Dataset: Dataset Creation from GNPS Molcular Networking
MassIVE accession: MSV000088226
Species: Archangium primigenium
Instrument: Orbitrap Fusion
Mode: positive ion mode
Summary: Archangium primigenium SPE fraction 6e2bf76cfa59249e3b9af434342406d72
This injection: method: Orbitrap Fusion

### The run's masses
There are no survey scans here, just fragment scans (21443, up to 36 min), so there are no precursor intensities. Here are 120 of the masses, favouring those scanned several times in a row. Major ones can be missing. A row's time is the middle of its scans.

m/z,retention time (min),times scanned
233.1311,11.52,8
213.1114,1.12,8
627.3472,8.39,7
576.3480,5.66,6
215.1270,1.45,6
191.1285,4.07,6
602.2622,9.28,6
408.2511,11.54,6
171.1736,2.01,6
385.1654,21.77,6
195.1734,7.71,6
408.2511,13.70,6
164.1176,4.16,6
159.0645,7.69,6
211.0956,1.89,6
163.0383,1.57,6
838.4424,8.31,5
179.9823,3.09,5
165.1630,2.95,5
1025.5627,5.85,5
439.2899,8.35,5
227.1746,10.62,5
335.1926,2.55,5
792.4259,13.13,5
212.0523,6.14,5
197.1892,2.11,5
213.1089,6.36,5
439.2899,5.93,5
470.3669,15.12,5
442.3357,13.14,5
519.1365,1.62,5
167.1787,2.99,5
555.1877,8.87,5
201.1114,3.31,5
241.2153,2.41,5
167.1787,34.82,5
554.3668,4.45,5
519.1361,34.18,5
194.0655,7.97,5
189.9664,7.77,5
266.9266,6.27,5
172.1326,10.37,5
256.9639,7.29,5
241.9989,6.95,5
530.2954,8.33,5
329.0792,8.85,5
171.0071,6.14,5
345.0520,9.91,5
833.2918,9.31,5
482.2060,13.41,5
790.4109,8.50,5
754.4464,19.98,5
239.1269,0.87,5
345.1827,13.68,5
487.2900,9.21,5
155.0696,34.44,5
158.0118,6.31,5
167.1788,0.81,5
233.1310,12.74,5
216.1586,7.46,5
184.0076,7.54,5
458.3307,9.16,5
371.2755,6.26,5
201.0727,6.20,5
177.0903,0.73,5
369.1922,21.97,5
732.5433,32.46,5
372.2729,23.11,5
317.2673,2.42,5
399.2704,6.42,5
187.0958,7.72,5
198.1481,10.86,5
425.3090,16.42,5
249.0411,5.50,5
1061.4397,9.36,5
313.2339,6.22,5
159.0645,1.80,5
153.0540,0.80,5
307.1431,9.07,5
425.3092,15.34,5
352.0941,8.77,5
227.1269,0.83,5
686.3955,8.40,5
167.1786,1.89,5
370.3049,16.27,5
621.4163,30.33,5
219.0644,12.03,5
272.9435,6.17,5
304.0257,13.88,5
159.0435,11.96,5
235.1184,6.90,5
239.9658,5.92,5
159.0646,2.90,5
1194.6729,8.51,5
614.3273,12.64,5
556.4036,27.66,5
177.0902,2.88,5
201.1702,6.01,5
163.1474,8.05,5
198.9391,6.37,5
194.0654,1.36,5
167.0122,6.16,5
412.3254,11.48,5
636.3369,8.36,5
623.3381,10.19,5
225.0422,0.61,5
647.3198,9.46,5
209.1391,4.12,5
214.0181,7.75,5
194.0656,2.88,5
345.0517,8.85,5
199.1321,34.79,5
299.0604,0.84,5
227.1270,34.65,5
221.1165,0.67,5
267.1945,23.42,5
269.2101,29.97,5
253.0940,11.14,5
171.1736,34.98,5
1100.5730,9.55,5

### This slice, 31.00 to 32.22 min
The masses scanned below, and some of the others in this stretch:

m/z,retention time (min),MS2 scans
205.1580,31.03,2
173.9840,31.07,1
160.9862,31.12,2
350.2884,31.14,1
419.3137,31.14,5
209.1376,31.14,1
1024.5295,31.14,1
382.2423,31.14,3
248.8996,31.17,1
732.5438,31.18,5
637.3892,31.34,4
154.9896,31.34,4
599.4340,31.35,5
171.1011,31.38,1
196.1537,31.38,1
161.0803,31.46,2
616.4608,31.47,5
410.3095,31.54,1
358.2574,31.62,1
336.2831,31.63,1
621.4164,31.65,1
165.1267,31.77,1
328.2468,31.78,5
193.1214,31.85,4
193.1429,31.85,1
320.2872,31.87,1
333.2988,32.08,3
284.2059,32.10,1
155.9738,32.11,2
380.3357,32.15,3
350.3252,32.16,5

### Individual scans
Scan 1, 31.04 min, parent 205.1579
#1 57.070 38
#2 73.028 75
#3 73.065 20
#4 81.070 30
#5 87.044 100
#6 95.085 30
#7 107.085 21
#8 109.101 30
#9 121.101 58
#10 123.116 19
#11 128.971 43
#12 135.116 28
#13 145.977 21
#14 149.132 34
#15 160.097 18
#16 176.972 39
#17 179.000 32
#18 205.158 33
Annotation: Ion formula C14H21O+; adduct and structure open.

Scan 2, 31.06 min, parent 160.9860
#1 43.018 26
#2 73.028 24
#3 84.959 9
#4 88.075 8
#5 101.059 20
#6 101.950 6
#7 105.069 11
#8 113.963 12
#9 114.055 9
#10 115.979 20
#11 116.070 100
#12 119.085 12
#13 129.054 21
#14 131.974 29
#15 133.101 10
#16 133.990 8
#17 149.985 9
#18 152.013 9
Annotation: No confident match or formula.

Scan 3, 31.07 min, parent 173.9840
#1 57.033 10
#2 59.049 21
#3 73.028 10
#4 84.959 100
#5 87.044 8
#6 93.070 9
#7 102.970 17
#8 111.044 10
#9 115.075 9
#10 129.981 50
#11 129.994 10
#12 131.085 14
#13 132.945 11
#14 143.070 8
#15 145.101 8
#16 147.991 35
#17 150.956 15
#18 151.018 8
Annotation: Unassigned.

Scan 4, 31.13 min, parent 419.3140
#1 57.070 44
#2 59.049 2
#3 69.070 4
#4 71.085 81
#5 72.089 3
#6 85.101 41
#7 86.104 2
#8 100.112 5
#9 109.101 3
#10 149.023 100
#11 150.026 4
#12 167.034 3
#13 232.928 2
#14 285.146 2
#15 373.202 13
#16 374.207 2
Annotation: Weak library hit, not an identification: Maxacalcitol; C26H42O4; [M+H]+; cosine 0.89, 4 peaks. Candidate ion formulas, none certain: C26H43O4+ 0.82. If C26H43O4+: assigned product ions: 149.023 C8H5O3+, 85.101 C6H13+, 71.085 C5H11+, 69.070 C5H9+, 57.070 C4H9+.

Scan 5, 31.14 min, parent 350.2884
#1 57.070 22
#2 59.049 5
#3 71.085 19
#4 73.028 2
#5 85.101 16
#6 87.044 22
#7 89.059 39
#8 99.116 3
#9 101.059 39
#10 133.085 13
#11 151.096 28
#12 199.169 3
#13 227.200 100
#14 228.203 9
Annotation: Ion C18H40NO5+, likely [M+NH4]+ of C18H36O5; structure open.
Chance of each structure for C18H36O5 [M+NH4]+: 23% 2-[2-(2-hydroxyethoxy)ethoxy]ethyl dodecanoate, CCCCCCCCCCCC(=O)OCCOCCOCCO | 77% other
Peak formulas, by exact mass: 151.096: C6H15O4+ | 101.059: C5H9O2+ | 87.044: C4H7O2+ | 85.101: C6H13+ | 71.085: C5H11+ | 59.049: C3H7O+ | 57.070: C4H9+

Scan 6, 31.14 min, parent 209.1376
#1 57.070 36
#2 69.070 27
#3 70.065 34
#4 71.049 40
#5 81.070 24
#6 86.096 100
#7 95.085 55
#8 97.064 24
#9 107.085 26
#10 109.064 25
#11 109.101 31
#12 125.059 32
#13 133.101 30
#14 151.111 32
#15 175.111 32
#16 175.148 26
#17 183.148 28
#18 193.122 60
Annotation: Small ions: 86.096 C5H12N+, 70.065 C4H8N+, 69.070 C5H9+, 57.070 C4H9+. Commonly read as 86.096 (leucine or isoleucine immonium), 70.065 (proline immonium), though other structures fit.

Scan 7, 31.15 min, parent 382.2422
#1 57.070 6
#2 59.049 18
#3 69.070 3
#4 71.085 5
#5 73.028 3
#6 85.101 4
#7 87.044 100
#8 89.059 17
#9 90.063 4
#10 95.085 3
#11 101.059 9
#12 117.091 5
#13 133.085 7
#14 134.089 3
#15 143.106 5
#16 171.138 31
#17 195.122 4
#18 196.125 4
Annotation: Candidate ion formulas, none certain: C17H36NO8+ 0.64. Top candidate: [M+NH4]+ of C17H32O8. If C17H36NO8+: assigned product ions: 171.138 C10H19O2+, 143.106 C8H15O2+, 133.085 C6H13O3+, 117.091 C6H13O2+, 101.059 C5H9O2+, 89.059 C4H9O2+, 87.044 C4H7O2+, 71.085 C5H11+, 59.049 C3H7O+, 57.070 C4H9+.

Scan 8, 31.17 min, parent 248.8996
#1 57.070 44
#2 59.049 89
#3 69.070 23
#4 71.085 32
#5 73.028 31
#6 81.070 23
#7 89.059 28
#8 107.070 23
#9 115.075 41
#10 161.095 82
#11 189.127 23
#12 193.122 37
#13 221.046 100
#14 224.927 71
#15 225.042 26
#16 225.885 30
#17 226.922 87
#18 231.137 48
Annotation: No annotation.

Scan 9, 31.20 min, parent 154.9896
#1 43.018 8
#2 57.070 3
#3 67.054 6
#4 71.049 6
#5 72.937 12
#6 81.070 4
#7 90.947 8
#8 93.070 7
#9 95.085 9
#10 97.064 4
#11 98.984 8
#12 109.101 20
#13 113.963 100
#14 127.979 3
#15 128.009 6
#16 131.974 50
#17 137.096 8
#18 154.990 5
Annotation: Probably not a sample metabolite as such: iron adduct ion, FeC4H7N2O+.

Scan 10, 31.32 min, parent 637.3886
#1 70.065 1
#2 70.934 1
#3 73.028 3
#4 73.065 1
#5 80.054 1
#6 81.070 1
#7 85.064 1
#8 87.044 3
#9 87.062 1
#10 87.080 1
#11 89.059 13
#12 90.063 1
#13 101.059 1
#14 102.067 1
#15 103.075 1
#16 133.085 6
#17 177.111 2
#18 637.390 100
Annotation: Candidate ion formulas, none certain: C30H57N2O12+ 0.24. Small ions: 133.085 C6H13O3+, 103.075 C5H11O2+, 101.059 C5H9O2+, 89.059 C4H9O2+, 87.080 C5H11O+, 87.044 C4H7O2+, 85.064 C5H9O+, 81.070 C6H9+, 73.065 C4H9O+, 73.028 C3H5O2+, 70.065 C4H8N+. Commonly read as 133.085 (polyethylene glycol unit), 89.059 (polyethylene glycol unit), though other structures fit.

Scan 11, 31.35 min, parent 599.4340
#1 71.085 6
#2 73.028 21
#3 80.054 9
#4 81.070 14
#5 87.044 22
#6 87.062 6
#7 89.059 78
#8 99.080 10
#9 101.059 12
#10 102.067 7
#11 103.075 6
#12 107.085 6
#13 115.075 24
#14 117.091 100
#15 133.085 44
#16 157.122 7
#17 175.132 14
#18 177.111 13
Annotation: Tentatively PPG (10), CC(O)COC(C)COC(C)COC(C)COC(C)COC(C)COC(C)COC(C)COC(C)COC(C)CO or a related isomer (C30H62O11, [M+H]+).
Chance of each structure for C30H62O11 [M+H]+: 14% PPG (10), CC(O)COC(C)COC(C)COC(C)COC(C)COC(C)COC(C)COC(C)COC(C)COC(C)CO | 86% other
Peak formulas, by exact mass: 177.111: C8H17O4+ | 175.132: C9H19O3+ | 157.122: C9H17O2+ | 133.085: C6H13O3+ | 117.091: C6H13O2+ | 115.075: C6H11O2+ | 107.085: C8H11+ | 103.075: C5H11O2+ | 101.059: C5H9O2+ | 99.080: C6H11O+ | 89.059: C4H9O2+ | 87.044: C4H7O2+ | 81.070: C6H9+ | 73.028: C3H5O2+ | 71.085: C5H11+

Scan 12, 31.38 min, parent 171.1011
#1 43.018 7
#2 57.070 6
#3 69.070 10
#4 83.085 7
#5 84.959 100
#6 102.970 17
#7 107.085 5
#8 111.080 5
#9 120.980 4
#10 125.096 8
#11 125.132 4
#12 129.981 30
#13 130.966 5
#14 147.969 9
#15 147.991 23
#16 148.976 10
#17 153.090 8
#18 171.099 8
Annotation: Ion formula C9H15O3+; adduct and structure open. Another ion of the same compound would help confirm this. Much of the strong signal is not assigned to this ion.

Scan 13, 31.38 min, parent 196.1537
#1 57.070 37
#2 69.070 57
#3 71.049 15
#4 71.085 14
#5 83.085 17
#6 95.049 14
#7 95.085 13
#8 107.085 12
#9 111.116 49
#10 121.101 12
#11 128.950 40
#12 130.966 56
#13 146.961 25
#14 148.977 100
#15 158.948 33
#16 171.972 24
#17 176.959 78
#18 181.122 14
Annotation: No annotation.

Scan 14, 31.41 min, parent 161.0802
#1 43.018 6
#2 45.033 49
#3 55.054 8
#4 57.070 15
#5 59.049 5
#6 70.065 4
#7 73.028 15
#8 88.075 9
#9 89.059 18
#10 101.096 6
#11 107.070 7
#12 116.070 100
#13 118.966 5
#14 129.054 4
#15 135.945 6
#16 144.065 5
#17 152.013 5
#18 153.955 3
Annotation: Ion C7H13O4+, likely [M+H]+ of C7H12O4; structure open. Much of the strong signal is not assigned to this ion.

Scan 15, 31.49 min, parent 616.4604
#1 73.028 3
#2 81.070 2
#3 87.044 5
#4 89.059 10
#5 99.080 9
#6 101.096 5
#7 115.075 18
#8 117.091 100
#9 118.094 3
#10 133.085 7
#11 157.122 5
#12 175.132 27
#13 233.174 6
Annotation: PPG (10), CC(O)COC(C)COC(C)COC(C)COC(C)COC(C)COC(C)COC(C)COC(C)COC(C)CO or a close isomer (C30H62O11, [M+NH4]+). Class: Organooxygen compounds.
Chance of each structure for C30H62O11 [M+NH4]+: 47% PPG (10), CC(O)COC(C)COC(C)COC(C)COC(C)COC(C)COC(C)COC(C)COC(C)COC(C)CO | 10% CC(O)COC(C)COC(C)COC(C)COC(C)COCC(C)OCC(C)OCC(C)OCC(C)OCC(C)O | 43% other
Peak formulas, by exact mass: 233.174: C12H25O4+ | 175.132: C9H19O3+ | 157.122: C9H17O2+ | 133.085: C6H13O3+ | 117.091: C6H13O2+ | 115.075: C6H11O2+ | 101.096: C6H13O+ | 99.080: C6H11O+ | 89.059: C4H9O2+ | 87.044: C4H7O2+

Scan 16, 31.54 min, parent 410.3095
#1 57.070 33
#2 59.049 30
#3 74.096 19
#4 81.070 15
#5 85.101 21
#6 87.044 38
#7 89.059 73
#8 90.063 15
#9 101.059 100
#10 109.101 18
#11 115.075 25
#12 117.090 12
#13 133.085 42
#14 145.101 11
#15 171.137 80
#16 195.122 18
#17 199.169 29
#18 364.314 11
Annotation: Ion C20H44NO7+, likely [M+NH4]+ of C20H40O7; structure open.
Peak formulas, by exact mass: 199.169: C12H23O2+ | 195.122: C8H19O5+ | 171.137: C10H19O2+ | 145.101: C11H13+ | 133.085: C6H13O3+ | 117.090: C6H13O2+ | 115.075: C6H11O2+ | 109.101: C8H13+ | 101.059: C5H9O2+ | 89.059: C4H9O2+ | 87.044: C4H7O2+ | 85.101: C6H13+ | 81.070: C6H9+ | 59.049: C3H7O+ | 57.070: C4H9+

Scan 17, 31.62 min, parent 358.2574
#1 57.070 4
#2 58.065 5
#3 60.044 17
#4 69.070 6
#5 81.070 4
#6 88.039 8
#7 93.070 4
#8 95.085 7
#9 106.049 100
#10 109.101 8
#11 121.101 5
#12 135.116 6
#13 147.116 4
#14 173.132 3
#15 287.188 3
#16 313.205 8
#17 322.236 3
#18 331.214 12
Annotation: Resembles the [M+H]+ spectrum of 3-hydroxyhexadecanoyl serine (CCCCCCCCCCCCCC(O)CC(=O)NC(CO)C(=O)O, m/z 360.2744); the precursor differs by -H2. So [M+H]+ of C19H35NO5. The formula is firmer than the structure.
Peak formulas, by exact mass: 322.236: C19H32NO3+ (loss of 2 H2O) | 147.116: C11H15+ | 135.116: C10H15+ | 121.101: C9H13+ | 109.101: C8H13+ | 106.049: C3H8NO3+ | 95.085: C7H11+ | 93.070: C7H9+ | 88.039: C3H6NO2+ | 81.070: C6H9+ | 69.070: C5H9+ | 60.044: C2H6NO+ | 57.070: C4H9+

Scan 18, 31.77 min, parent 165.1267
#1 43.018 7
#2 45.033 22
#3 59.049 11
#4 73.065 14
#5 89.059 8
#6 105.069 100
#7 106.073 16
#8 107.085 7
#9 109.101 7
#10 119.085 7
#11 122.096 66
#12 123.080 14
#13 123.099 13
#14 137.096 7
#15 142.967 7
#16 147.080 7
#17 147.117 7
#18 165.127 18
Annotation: Ion C11H17O+, likely [M+H]+ of C11H16O; structure open.
Peak formulas, by exact mass: 165.127: C11H17O+ (precursor) | 147.117: C11H15+ (loss of H2O) | 137.096: C9H13O+ (loss of C2H4) | 123.080: C8H11O+ (loss of C3H6) | 119.085: C9H11+ (loss of C2H6O) | 109.101: C8H13+ (loss of C3H4O) | 107.085: C8H11+ (loss of C3H6O) | 105.069: C8H9+ (loss of C3H8O) | 73.065: C4H9O+ (loss of C7H8) | 59.049: C3H7O+ | 45.033: C2H5O+ | 43.018: C2H3O+

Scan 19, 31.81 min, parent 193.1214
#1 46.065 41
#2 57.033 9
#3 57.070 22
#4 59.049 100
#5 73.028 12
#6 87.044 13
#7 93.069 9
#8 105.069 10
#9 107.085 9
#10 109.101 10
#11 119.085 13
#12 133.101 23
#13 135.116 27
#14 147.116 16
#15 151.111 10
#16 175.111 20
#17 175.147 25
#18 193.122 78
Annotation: Ion formula C12H17O2+; adduct and structure open.
Peak formulas, by exact mass: 193.122: C12H17O2+ (precursor) | 175.111: C12H15O+ (loss of H2O) | 151.111: C10H15O+ (loss of C2H2O) | 147.116: C11H15+ (loss of CH2O2) | 135.116: C10H15+ (loss of C2H2O2) | 133.101: C10H13+ (loss of C2H4O2) | 119.085: C9H11+ (loss of C3H6O2) | 109.101: C8H13+ (loss of C4H4O2) | 107.085: C8H11+ (loss of C4H6O2) | 105.069: C8H9+ (loss of C4H8O2) | 93.069: C7H9+ | 87.044: C4H7O2+ | 73.028: C3H5O2+ | 59.049: C3H7O+ | 57.070: C4H9+ | 57.033: C3H5O+

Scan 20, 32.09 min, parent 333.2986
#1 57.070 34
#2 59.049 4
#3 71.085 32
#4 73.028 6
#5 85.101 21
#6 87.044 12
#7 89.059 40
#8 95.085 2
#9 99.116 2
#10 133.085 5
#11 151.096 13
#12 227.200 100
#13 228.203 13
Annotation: Ion formula C19H41O4+; adduct and structure open. Class: Organooxygen compounds.
Peak formulas, by exact mass: 151.096: C6H15O4+ | 87.044: C4H7O2+ | 85.101: C6H13+ | 73.028: C3H5O2+ | 71.085: C5H11+ | 57.070: C4H9+

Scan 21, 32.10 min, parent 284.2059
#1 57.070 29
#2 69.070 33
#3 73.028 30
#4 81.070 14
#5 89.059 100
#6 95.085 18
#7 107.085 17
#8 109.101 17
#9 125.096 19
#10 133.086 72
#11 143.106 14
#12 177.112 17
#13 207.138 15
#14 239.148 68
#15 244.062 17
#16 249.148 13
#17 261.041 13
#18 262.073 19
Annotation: Tentative composition C12H30NO6+. The call may need more than this one scan.
Chance of each structure for C12H26O6 [M+NH4]+: 24% 3,6,9,12,15-Pentaoxaheptadecan-1-ol, CCOCCOCCOCCOCCOCCO | 76% other
Peak formulas, by exact mass: 239.148: C10H23O6+ (loss of C2H7N) | 143.106: C8H15O2+ | 133.086: C6H13O3+ | 125.096: C8H13O+ | 109.101: C8H13+ | 107.085: C8H11+ | 95.085: C7H11+ | 89.059: C4H9O2+ | 81.070: C6H9+ | 73.028: C3H5O2+ | 69.070: C5H9+ | 57.070: C4H9+

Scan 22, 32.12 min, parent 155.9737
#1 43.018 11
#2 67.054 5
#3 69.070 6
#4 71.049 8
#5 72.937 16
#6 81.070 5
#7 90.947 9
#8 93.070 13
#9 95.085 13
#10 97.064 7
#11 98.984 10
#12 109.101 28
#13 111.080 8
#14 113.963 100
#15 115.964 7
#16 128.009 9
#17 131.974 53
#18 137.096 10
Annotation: Probably not a sample metabolite as such: iron adduct ion, FeC4H6NO2+.

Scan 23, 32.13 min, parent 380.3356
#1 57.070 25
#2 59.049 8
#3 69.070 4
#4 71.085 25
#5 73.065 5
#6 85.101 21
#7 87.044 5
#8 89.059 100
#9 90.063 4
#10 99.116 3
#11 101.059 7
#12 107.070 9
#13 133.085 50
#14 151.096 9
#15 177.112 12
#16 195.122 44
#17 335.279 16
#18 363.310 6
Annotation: [M+NH4]+ of C20H42O5; probably 3,6,9,12-Tetraoxatetracosan-1-ol, CCCCCCCCCCCCOCCOCCOCCOCCO or a near isomer.
Peak formulas, by exact mass: 363.310: C20H43O5+ (loss of NH3) | 335.279: C18H39O5+ (loss of C2H7N) | 195.122: C8H19O5+ | 151.096: C6H15O4+ | 107.070: C4H11O3+ | 101.059: C5H9O2+ | 87.044: C4H7O2+ | 85.101: C6H13+ | 73.065: C4H9O+ | 71.085: C5H11+ | 59.049: C3H7O+ | 57.070: C4H9+

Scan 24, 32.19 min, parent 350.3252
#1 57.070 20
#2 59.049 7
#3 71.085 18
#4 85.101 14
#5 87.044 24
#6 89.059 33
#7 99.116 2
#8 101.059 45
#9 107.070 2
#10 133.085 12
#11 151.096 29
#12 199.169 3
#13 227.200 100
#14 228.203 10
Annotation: Ion C19H44NO4+, likely [M+NH4]+ of C19H40O4; structure open. Class: Organooxygen compounds.
Chance of each structure for C19H40O4 [M+NH4]+: 45% 2-[2-(2-tridecoxyethoxy)ethoxy]ethanol, CCCCCCCCCCCCCOCCOCCOCCO | 5% 2-[2-[2-(11-methyldodecoxy)ethoxy]ethoxy]ethanol, CC(C)CCCCCCCCCCOCCOCCOCCO | 50% other
Peak formulas, by exact mass: 151.096: C6H15O4+ | 101.059: C5H9O2+ | 87.044: C4H7O2+ | 85.101: C6H13+ | 71.085: C5H11+ | 59.049: C3H7O+ | 57.070: C4H9+

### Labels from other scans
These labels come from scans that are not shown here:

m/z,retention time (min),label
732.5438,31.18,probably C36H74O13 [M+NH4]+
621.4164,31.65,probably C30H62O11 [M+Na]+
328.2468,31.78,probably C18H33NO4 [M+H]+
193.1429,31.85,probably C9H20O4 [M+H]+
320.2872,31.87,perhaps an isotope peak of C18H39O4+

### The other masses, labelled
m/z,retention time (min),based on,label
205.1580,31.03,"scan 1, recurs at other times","probably C14H21O+ (perhaps background, or a peak's tail)"
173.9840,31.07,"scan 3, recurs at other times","unassigned (perhaps background, or a peak's tail)"
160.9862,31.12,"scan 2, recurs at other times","unassigned (perhaps background, or a peak's tail)"
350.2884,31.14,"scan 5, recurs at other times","probably C18H36O5 [M+NH4]+ (perhaps background, or a peak's tail)"
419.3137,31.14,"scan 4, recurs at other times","unassigned (perhaps background, or a peak's tail)"
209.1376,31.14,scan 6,unassigned
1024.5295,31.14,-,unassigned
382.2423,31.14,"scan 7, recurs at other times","unassigned (perhaps background, or a peak's tail)"
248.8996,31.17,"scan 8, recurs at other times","unassigned (perhaps background, or a peak's tail)"
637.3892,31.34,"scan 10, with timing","probably [M+K]+ of the molecule that gives 599.4340 (tentatively PPG (10) or an isomer), usually a lab contaminant"
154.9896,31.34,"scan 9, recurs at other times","probably an iron adduct ion (perhaps background, or a peak's tail)"
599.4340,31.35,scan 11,"tentatively PPG (10) or an isomer, C30H62O11 [M+H]+, usually a lab contaminant"
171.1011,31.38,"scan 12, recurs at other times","probably C9H15O3+ (the spectrum may be mixed) (perhaps background, or a peak's tail)"
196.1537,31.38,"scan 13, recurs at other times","unassigned (perhaps background, or a peak's tail)"
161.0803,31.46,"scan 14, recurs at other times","probably C7H12O4 [M+H]+ (the spectrum may be mixed) (perhaps background, or a peak's tail)"
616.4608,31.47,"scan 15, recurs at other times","PPG (10) or an isomer, C30H62O11 [M+NH4]+, usually a lab contaminant (perhaps background, or a peak's tail)"
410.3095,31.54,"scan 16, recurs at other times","probably C20H40O7 [M+NH4]+ (perhaps background, or a peak's tail)"
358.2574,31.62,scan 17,probably C19H35NO5 [M+H]+
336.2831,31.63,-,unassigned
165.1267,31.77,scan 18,probably C11H16O [M+H]+
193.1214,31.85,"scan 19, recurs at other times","C12H17O2+ (perhaps background, or a peak's tail)"
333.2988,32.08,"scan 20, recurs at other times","C19H41O4+ (perhaps background, or a peak's tail)"
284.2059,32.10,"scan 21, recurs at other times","tentatively C12H30NO6+ (perhaps background, or a peak's tail)"
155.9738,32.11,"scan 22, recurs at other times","probably an iron adduct ion (perhaps background, or a peak's tail)"
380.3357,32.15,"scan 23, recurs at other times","likely 3,6,9,12-Tetraoxatetracosan-1-ol or an isomer, C20H42O5 [M+NH4]+, usually a lab contaminant (perhaps background, or a peak's tail)"
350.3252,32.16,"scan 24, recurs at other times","probably C19H40O4 [M+NH4]+ (perhaps background, or a peak's tail)"

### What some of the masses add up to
- At 31.35 min, 2 masses probably come from one molecule, tentatively PPG (10) or an isomer (C30H62O11), usually a lab contaminant: 599.4340 [M+H]+ and 637.3892 [M+K]+.